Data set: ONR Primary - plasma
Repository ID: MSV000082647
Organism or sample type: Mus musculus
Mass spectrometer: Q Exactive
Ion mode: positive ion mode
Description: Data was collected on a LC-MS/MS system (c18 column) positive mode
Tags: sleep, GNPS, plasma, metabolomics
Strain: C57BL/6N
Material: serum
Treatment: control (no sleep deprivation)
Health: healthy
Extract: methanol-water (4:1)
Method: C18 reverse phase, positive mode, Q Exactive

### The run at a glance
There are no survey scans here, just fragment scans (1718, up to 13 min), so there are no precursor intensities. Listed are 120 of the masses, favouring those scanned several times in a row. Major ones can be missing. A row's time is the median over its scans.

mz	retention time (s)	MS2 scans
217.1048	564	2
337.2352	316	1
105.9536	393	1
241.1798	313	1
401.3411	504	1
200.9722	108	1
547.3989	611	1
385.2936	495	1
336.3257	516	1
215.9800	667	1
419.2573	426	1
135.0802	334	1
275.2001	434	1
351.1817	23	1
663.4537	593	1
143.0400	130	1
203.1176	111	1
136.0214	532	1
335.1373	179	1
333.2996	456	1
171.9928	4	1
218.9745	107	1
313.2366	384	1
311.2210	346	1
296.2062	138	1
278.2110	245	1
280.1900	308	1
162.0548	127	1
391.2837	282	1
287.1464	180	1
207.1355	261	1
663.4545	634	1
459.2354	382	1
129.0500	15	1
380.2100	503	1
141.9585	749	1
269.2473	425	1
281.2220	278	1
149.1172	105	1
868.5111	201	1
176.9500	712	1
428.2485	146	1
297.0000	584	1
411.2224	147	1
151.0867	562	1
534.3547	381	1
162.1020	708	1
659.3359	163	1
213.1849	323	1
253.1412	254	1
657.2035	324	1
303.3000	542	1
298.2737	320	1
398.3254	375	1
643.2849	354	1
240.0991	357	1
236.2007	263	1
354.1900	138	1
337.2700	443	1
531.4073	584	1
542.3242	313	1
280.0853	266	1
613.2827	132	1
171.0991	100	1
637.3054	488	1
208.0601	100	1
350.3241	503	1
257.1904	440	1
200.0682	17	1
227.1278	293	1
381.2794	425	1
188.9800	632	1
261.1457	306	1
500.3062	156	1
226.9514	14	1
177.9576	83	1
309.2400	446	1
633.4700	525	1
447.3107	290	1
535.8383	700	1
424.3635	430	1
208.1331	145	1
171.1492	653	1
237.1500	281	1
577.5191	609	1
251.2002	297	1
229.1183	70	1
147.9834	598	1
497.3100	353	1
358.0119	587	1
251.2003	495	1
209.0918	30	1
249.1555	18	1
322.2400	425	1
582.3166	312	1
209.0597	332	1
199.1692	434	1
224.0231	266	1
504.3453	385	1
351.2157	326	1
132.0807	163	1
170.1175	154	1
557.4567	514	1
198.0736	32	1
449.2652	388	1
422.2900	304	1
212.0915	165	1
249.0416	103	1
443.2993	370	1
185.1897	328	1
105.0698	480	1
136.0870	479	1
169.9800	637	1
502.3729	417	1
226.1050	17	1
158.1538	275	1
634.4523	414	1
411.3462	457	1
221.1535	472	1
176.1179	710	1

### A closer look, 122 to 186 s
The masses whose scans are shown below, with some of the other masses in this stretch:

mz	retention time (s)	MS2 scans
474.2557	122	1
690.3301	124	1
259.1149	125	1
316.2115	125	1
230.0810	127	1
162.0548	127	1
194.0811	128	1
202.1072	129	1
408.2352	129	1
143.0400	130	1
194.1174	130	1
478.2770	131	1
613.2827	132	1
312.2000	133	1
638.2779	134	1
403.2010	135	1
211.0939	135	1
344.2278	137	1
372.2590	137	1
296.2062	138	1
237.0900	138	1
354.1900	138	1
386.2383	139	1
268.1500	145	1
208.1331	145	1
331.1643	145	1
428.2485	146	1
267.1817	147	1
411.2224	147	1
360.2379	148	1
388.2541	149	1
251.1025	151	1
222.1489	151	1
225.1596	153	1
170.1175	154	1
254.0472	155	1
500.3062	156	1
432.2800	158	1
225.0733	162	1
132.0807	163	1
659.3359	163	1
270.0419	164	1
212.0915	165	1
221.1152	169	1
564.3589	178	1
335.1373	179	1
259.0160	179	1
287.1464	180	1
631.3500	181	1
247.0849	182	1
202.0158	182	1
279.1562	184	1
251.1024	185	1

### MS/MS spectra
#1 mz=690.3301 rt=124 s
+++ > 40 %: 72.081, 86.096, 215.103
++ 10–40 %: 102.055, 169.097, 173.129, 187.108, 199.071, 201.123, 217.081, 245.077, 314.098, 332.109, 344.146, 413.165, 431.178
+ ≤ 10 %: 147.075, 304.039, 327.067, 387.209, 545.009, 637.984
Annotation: Small ions: 173.129 C8H17N2O2+, 169.097 C8H13N2O2+, 102.055 C4H8NO2+, 86.096 C5H12N+, 72.081 C4H10N+. Commonly read as 86.096 (leucine or isoleucine immonium), though other structures fit. Formula: undetermined. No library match.

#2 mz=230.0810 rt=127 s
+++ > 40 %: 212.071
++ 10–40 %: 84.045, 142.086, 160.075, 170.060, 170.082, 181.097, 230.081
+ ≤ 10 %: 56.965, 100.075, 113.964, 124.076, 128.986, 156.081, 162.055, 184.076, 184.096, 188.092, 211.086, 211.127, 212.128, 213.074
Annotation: The ion is C13H12NO3+. Confidence 0.98.
Peak assignments: 84.045 C4H6NO+; 156.081 C11H10N+; 160.075 C10H10NO+; 162.055 C9H8NO2+; 170.060 C11H8NO+; 184.076 C12H10NO+; 212.071 C13H10NO2+; 230.081 C13H12NO3+ precursor

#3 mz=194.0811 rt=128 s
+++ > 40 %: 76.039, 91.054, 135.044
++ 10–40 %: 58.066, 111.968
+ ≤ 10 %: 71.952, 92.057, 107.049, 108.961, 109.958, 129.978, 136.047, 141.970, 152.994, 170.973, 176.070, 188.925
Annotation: Best structure, with high confidence: Phenylacetylglycine, O=C(O)CNC(=O)Cc1ccccc1 (C10H11NO3, [M+H]+). Confidence 0.91. Likely class: Carboxylic acids and derivatives.
Possible structures for C10H11NO3 [M+H]+ (probability): 91% Phenylacetylglycine, O=C(O)CNC(=O)Cc1ccccc1; 9% none of these
Peak assignments: 58.066 C3H8N+; 76.039 C2H6NO2+; 91.054 C7H7+ benzyl/tropylium; 107.049 C7H7O+; 135.044 C8H7O2+

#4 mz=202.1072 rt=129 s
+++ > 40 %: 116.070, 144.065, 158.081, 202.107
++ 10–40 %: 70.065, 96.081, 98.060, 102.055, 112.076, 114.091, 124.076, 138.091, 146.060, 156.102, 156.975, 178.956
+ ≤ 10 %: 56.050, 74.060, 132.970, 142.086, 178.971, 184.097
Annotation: The ion is C9H16NO4+. Confidence 1.00. Likely class: Carboxylic acids and derivatives.
Peak assignments: 56.050 C3H6N+; 70.065 C4H8N+; 74.060 C3H8NO+; 96.081 C6H10N+; 98.060 C5H8NO+; 102.055 C4H8NO2+; 112.076 C6H10NO+; 114.091 C6H12NO+; 116.070 C5H10NO2+; 124.076 C7H10NO+; 138.091 C8H12NO+; 142.086 C7H12NO2+; 144.065 C6H10NO3+; 156.102 C8H14NO2+; 158.081 C7H12NO3+; 184.097 C9H14NO3+; 202.107 C9H16NO4+ precursor

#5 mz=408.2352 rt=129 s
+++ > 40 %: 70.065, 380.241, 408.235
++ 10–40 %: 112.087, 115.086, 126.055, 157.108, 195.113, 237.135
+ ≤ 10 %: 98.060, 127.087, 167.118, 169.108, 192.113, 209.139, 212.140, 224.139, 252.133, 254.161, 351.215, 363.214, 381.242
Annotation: Likely formula C18H29N7O4 ([M+H]+, ion C18H30N7O4+). Confidence 0.97. Likely class: Carboxylic acids and derivatives.
Possible structures for C18H29N7O4 [M+H]+ (probability): 14% N=C(N)NCCCC1NC(=O)C2CCCN2C(=O)C2CCCN2C(=O)CNC1=O (in silico); 5% N=C(N)NCCCC1NC(=O)CNC(=O)C2CCCN2C(=O)C2CCCN2C1=O (in silico); 81% none of these
Peak assignments: 70.065 C4H8N+; 98.060 C5H8NO+; 112.087 C5H10N3+; 115.086 C5H11N2O+; 126.055 C6H8NO2+; 127.087 C6H11N2O+; 157.108 C6H13N4O+; 167.118 C9H15N2O+; 169.108 C7H13N4O+; 192.113 C10H14N3O+; 195.113 C10H15N2O2+; 209.139 C10H17N4O+; 212.140 C10H18N3O2+; 224.139 C11H18N3O2+; 237.135 C11H17N4O2+; 254.161 C11H20N5O2+; 363.214 C17H27N6O3+; 380.241 C17H30N7O3+; 408.235 C18H30N7O4+ precursor

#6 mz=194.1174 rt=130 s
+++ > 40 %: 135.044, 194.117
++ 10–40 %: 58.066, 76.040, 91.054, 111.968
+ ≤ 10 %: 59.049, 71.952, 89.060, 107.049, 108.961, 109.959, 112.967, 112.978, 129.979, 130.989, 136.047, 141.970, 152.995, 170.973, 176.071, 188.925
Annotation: The ion is C11H16NO2+. Confidence 1.00.
Peak assignments: 58.066 C3H8N+; 76.040 C2H6NO2+; 91.054 C7H7+; 107.049 C7H7O+; 135.044 C8H7O2+; 194.117 C11H16NO2+ precursor

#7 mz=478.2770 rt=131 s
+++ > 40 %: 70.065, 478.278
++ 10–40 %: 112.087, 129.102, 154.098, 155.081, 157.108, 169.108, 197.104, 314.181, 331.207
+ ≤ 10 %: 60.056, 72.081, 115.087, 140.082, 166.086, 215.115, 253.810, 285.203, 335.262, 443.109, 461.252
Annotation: Likely formula C22H35N7O5 ([M+H]+, ion C22H36N7O5+). Confidence 0.99. Likely class: Polypeptides.
Possible structures for C22H35N7O5 [M+H]+ (probability): 19% CC(C)C(NC(=O)CNC(=O)C(N)CCCNC(=N)N)C(=O)NC(Cc1ccccc1)C(=O)O (in silico); 81% none of these
Peak assignments: 70.065 C4H8N+; 72.081 C4H10N+; 112.087 C5H10N3+; 115.087 C5H11N2O+; 129.102 C6H13N2O+; 140.082 C6H10N3O+; 154.098 C7H12N3O+; 155.081 C7H11N2O2+; 157.108 C6H13N4O+; 166.086 C9H12NO2+; 169.108 C7H13N4O+; 197.104 C8H13N4O2+; 215.115 C8H15N4O3+; 285.203 C12H25N6O2+; 314.181 C13H24N5O4+; 461.252 C22H33N6O5+; 478.278 C22H36N7O5+ precursor

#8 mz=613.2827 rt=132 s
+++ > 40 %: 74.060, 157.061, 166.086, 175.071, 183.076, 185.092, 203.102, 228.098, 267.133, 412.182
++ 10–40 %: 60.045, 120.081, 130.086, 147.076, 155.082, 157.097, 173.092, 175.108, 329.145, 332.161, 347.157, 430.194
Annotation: Likely formula C26H40N6O11 ([M+H]+, ion C26H41N6O11+). Confidence 0.90.
Possible structures for C26H40N6O11 [M+H]+ (probability): 20% CC(NC(=O)C(CO)NC(=O)C(N)CO)C(=O)NC(C(=O)NC(C(=O)NC(Cc1ccccc1)C(=O)O)C(C)O)C(C)O (in silico); 80% none of these
Peak assignments: 60.045 C2H6NO+; 74.060 C3H8NO+; 120.081 C8H10N+; 130.086 C6H12NO2+; 147.076 C5H11N2O3+; 155.082 C7H11N2O2+; 157.061 C6H9N2O3+; 157.097 C7H13N2O2+; 166.086 C9H12NO2+; 173.092 C7H13N2O3+; 175.071 C6H11N2O4+; 175.108 C7H15N2O3+; 183.076 C8H11N2O3+; 185.092 C8H13N2O3+; 203.102 C8H15N2O4+; 228.098 C9H14N3O4+; 267.133 C11H17N5O3+•; 332.161 C17H22N3O4+; 347.157 C13H23N4O7+; 430.194 C17H28N5O8+

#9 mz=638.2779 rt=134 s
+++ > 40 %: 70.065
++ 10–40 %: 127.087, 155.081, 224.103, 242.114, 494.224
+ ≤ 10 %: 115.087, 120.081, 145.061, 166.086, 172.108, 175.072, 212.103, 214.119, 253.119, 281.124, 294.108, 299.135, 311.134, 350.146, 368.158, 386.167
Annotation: Likely formula C27H39N7O11 ([M+H]+, ion C27H40N7O11+). Confidence 0.91. Likely class: Polypeptides.
Peak assignments: 70.065 C4H8N+; 115.087 C5H11N2O+; 120.081 C8H10N+; 127.087 C6H11N2O+; 145.061 C5H9N2O3+; 155.081 C7H11N2O2+; 166.086 C9H12NO2+; 172.108 C7H14N3O2+; 175.072 C6H11N2O4+; 212.103 C9H14N3O3+; 224.103 C10H14N3O3+; 242.114 C10H16N3O4+; 494.224 C22H32N5O8+

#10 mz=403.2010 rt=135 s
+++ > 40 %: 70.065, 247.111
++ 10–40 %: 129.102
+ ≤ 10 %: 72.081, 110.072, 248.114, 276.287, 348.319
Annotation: Likely formula C17H30N4O5S ([M+H]+, ion C17H31N4O5S+). Confidence 0.99. Likely class: Polypeptides.
Possible structures for C17H30N4O5S [M+H]+ (probability): 22% CSCCC(NC(=O)C1CCCN1C(=O)C(NC(=O)CN)C(C)C)C(=O)O (in silico); 78% none of these
Peak assignments: 70.065 C4H8N+; 72.081 C4H10N+; 129.102 C6H13N2O+; 247.111 C10H19N2O3S+

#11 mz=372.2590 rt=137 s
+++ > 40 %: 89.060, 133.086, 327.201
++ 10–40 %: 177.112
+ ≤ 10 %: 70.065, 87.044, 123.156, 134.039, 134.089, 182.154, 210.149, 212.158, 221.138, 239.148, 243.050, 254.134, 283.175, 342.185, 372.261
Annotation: Likely formula C16H34O8 ([M+NH4]+, ion C16H38NO8+). Confidence 0.94. Likely class: Organooxygen compounds.
Possible structures for C16H34O8 [M+NH4]+ (probability): 20% CCOCCOCCOCCOCCOCCOCCOCCO; 80% none of these
Peak assignments: 89.060 C4H9O2+; 133.086 C6H13O3+; 177.112 C8H17O4+; 327.201 C14H31O8+; 372.261 C16H38NO8+ precursor

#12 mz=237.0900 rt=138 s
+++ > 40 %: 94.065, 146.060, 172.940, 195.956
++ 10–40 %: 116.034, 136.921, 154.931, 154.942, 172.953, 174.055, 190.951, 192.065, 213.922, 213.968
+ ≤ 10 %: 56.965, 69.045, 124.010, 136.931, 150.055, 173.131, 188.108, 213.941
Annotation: Small ions: 116.034 C4H6NO3+, 94.065 C6H8N+. Formula: undetermined. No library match.

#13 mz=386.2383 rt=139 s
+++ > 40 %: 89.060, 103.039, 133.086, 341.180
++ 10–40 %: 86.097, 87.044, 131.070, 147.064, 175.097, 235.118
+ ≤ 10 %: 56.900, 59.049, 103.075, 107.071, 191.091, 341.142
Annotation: The ion is C16H36NO9+. Confidence 0.98.
Peak assignments: 59.049 C3H7O+; 87.044 C4H7O2+; 89.060 C4H9O2+; 103.039 C4H7O3+; 103.075 C5H11O2+; 131.070 C6H11O3+; 133.086 C6H13O3+; 147.064 C6H11O4+; 175.097 C8H15O4+; 191.091 C8H15O5+; 341.180 C14H29O9+

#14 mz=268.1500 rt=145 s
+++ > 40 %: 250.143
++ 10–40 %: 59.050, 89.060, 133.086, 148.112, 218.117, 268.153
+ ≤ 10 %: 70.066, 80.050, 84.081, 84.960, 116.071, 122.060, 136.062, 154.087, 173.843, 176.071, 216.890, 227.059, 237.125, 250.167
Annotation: Small ions: 136.062 C5H6N5+, 133.086 C6H13O3+, 116.071 C5H10NO2+, 89.060 C4H9O2+, 84.081 C5H10N+, 80.050 C5H6N+, 70.066 C4H8N+, 59.050 C3H7O+. Commonly read as 133.086 (polyethylene glycol unit), 89.060 (polyethylene glycol unit), though other structures fit. Formula: undetermined. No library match.

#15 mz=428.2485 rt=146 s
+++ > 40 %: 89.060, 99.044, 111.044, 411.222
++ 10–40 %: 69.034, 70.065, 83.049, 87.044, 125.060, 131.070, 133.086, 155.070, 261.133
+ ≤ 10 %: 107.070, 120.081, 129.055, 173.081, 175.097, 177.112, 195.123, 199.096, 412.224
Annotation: The ion is C18H38NO10+. Confidence 0.99.
Peak assignments: 69.034 C4H5O+; 83.049 C5H7O+; 87.044 C4H7O2+; 89.060 C4H9O2+; 99.044 C5H7O2+; 107.070 C4H11O3+; 111.044 C6H7O2+; 125.060 C7H9O2+; 129.055 C6H9O3+; 131.070 C6H11O3+; 133.086 C6H13O3+; 155.070 C8H11O3+; 175.097 C8H15O4+; 177.112 C8H17O4+; 199.096 C10H15O4+; 411.222 C18H35O10+

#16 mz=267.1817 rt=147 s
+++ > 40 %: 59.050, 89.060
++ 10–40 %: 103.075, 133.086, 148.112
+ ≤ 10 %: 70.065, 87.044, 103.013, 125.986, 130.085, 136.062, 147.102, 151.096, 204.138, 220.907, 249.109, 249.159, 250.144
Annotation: Small ions: 148.112 C10H14N+, 133.086 C6H13O3+, 103.075 C5H11O2+, 89.060 C4H9O2+, 59.050 C3H7O+. Commonly read as 133.086 (polyethylene glycol unit), 89.060 (polyethylene glycol unit), though other structures fit. Formula: undetermined. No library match.

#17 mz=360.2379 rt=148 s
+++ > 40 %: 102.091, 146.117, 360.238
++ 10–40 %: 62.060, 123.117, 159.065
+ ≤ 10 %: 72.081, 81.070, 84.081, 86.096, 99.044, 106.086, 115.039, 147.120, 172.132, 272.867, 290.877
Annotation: Likely formula C18H33NO6 ([M+H]+, ion C18H34NO6+). Confidence 0.99.
Possible structures for C18H33NO6 [M+H]+ (probability): 4% COC(=O)CCC(=O)OC1CC(C)(C)N(OCC(C)(C)O)C(C)(C)C1; 3% CC(C)(O)CON1C(C)(C)CC(OC(=O)CCCC(=O)O)CC1(C)C; 3% CC1(C)CC(O)CC(C)(C)N1CCOCCOC(=O)CCCC(=O)O (in silico); 90% none of these
Peak assignments: 62.060 C2H8NO+; 81.070 C6H9+; 84.081 C5H10N+; 86.096 C5H12N+; 102.091 C5H12NO+; 106.086 C4H12NO2+; 115.039 C5H7O3+; 123.117 C9H15+; 146.117 C7H16NO2+; 159.065 C7H11O4+; 360.238 C18H34NO6+ precursor

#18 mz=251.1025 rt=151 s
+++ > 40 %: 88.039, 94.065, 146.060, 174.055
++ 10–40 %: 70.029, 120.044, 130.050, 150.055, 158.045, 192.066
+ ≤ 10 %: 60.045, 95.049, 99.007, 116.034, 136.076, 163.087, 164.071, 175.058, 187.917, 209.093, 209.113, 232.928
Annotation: [M+H]+ of C12H14N2O4; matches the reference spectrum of N(C(C)=O)C(CC(=O)c1ccccc1N)C(=O)O.
Peak assignments: 60.045 C2H6NO+; 70.029 C3H4NO+; 88.039 C3H6NO2+; 94.065 C6H8N+; 95.049 C6H7O+; 99.007 C4H3O3+; 116.034 C4H6NO3+; 120.044 C7H6NO+; 130.050 C5H8NO3+; 136.076 C8H10NO+; 146.060 C9H8NO+; 150.055 C8H8NO2+; 158.045 C6H8NO4+; 163.087 C9H11N2O+; 164.071 C9H10NO2+; 174.055 C10H8NO2+; 192.066 C10H10NO3+

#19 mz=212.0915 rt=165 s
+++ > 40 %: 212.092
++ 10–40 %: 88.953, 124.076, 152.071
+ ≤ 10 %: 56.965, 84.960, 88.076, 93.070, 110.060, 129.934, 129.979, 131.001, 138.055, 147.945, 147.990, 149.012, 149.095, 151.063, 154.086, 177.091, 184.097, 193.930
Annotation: The ion is C10H14NO4+. This scan alone may not settle the call. Confidence 0.90.
Peak assignments: 88.076 C4H10NO+; 93.070 C7H9+; 110.060 C6H8NO+; 124.076 C7H10NO+; 138.055 C7H8NO2+; 151.063 C8H9NO2+•; 152.071 C8H10NO2+; 154.086 C8H12NO2+; 184.097 C9H14NO3+; 212.092 C10H14NO4+ precursor

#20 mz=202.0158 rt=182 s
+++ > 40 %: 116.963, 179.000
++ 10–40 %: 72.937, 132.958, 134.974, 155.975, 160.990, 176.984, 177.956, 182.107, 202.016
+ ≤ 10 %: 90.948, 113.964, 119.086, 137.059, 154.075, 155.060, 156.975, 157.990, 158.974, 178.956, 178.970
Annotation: Reads as inorganic or metal-containing ion. Confidence 0.80.

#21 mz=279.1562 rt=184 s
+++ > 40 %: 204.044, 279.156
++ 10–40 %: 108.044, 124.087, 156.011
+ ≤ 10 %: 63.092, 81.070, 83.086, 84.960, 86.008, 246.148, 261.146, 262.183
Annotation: Small ions: 124.087 C6H10N3+, 83.086 C6H11+, 81.070 C6H9+. Formula: undetermined. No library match.

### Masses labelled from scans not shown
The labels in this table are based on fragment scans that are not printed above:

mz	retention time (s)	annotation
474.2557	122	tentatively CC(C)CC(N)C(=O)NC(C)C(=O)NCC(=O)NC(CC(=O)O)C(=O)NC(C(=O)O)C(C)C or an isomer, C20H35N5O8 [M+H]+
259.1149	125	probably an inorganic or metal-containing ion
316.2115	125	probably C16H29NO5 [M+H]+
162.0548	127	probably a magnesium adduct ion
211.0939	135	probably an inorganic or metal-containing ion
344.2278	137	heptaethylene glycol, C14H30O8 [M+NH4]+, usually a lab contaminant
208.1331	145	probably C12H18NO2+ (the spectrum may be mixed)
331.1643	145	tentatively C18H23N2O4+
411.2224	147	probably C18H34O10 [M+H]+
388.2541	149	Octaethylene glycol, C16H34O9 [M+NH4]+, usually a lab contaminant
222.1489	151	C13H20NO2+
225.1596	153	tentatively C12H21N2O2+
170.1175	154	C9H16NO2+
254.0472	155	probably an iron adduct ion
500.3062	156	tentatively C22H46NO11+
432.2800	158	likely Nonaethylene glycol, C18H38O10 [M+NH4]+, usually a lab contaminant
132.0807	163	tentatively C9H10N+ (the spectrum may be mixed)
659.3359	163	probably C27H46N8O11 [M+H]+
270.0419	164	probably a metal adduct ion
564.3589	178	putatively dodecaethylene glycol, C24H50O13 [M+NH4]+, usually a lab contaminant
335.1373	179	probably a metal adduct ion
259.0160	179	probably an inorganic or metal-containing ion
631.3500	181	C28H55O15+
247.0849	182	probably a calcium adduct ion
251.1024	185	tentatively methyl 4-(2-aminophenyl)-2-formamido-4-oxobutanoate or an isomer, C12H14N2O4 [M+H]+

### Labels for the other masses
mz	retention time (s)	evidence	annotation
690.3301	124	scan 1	unassigned
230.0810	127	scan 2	C13H12NO3+
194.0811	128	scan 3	Phenylacetylglycine, C10H11NO3 [M+H]+
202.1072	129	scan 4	C9H16NO4+
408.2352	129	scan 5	probably C18H29N7O4 [M+H]+
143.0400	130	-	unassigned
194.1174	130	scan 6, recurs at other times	C11H16NO2+ (perhaps background, or a peak's tail)
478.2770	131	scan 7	probably C22H35N7O5 [M+H]+
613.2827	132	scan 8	probably C26H40N6O11 [M+H]+
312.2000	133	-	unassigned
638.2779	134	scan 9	probably C27H39N7O11 [M+H]+
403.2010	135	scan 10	probably C17H30N4O5S [M+H]+
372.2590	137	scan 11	probably C16H34O8 [M+NH4]+
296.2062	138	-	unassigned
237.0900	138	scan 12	unassigned
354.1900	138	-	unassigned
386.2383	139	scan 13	C16H36NO9+
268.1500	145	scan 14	unassigned
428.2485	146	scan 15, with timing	probably [M+NH4]+ of the molecule that gives 411.2224 (C18H34O10)
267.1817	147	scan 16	unassigned
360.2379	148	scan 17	probably C18H33NO6 [M+H]+
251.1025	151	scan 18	putatively CC(=O)NC(CC(=O)c1ccccc1N)C(=O)O, C12H14N2O4 [M+H]+
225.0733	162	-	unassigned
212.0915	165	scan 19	probably C10H14NO4+
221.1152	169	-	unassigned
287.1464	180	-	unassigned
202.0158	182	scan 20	probably an inorganic or metal-containing ion
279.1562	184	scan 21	unassigned

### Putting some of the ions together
- At 147 s, 2 masses probably come from one molecule, C18H34O10: 411.2224 [M+H]+ and 428.2485 [M+NH4]+.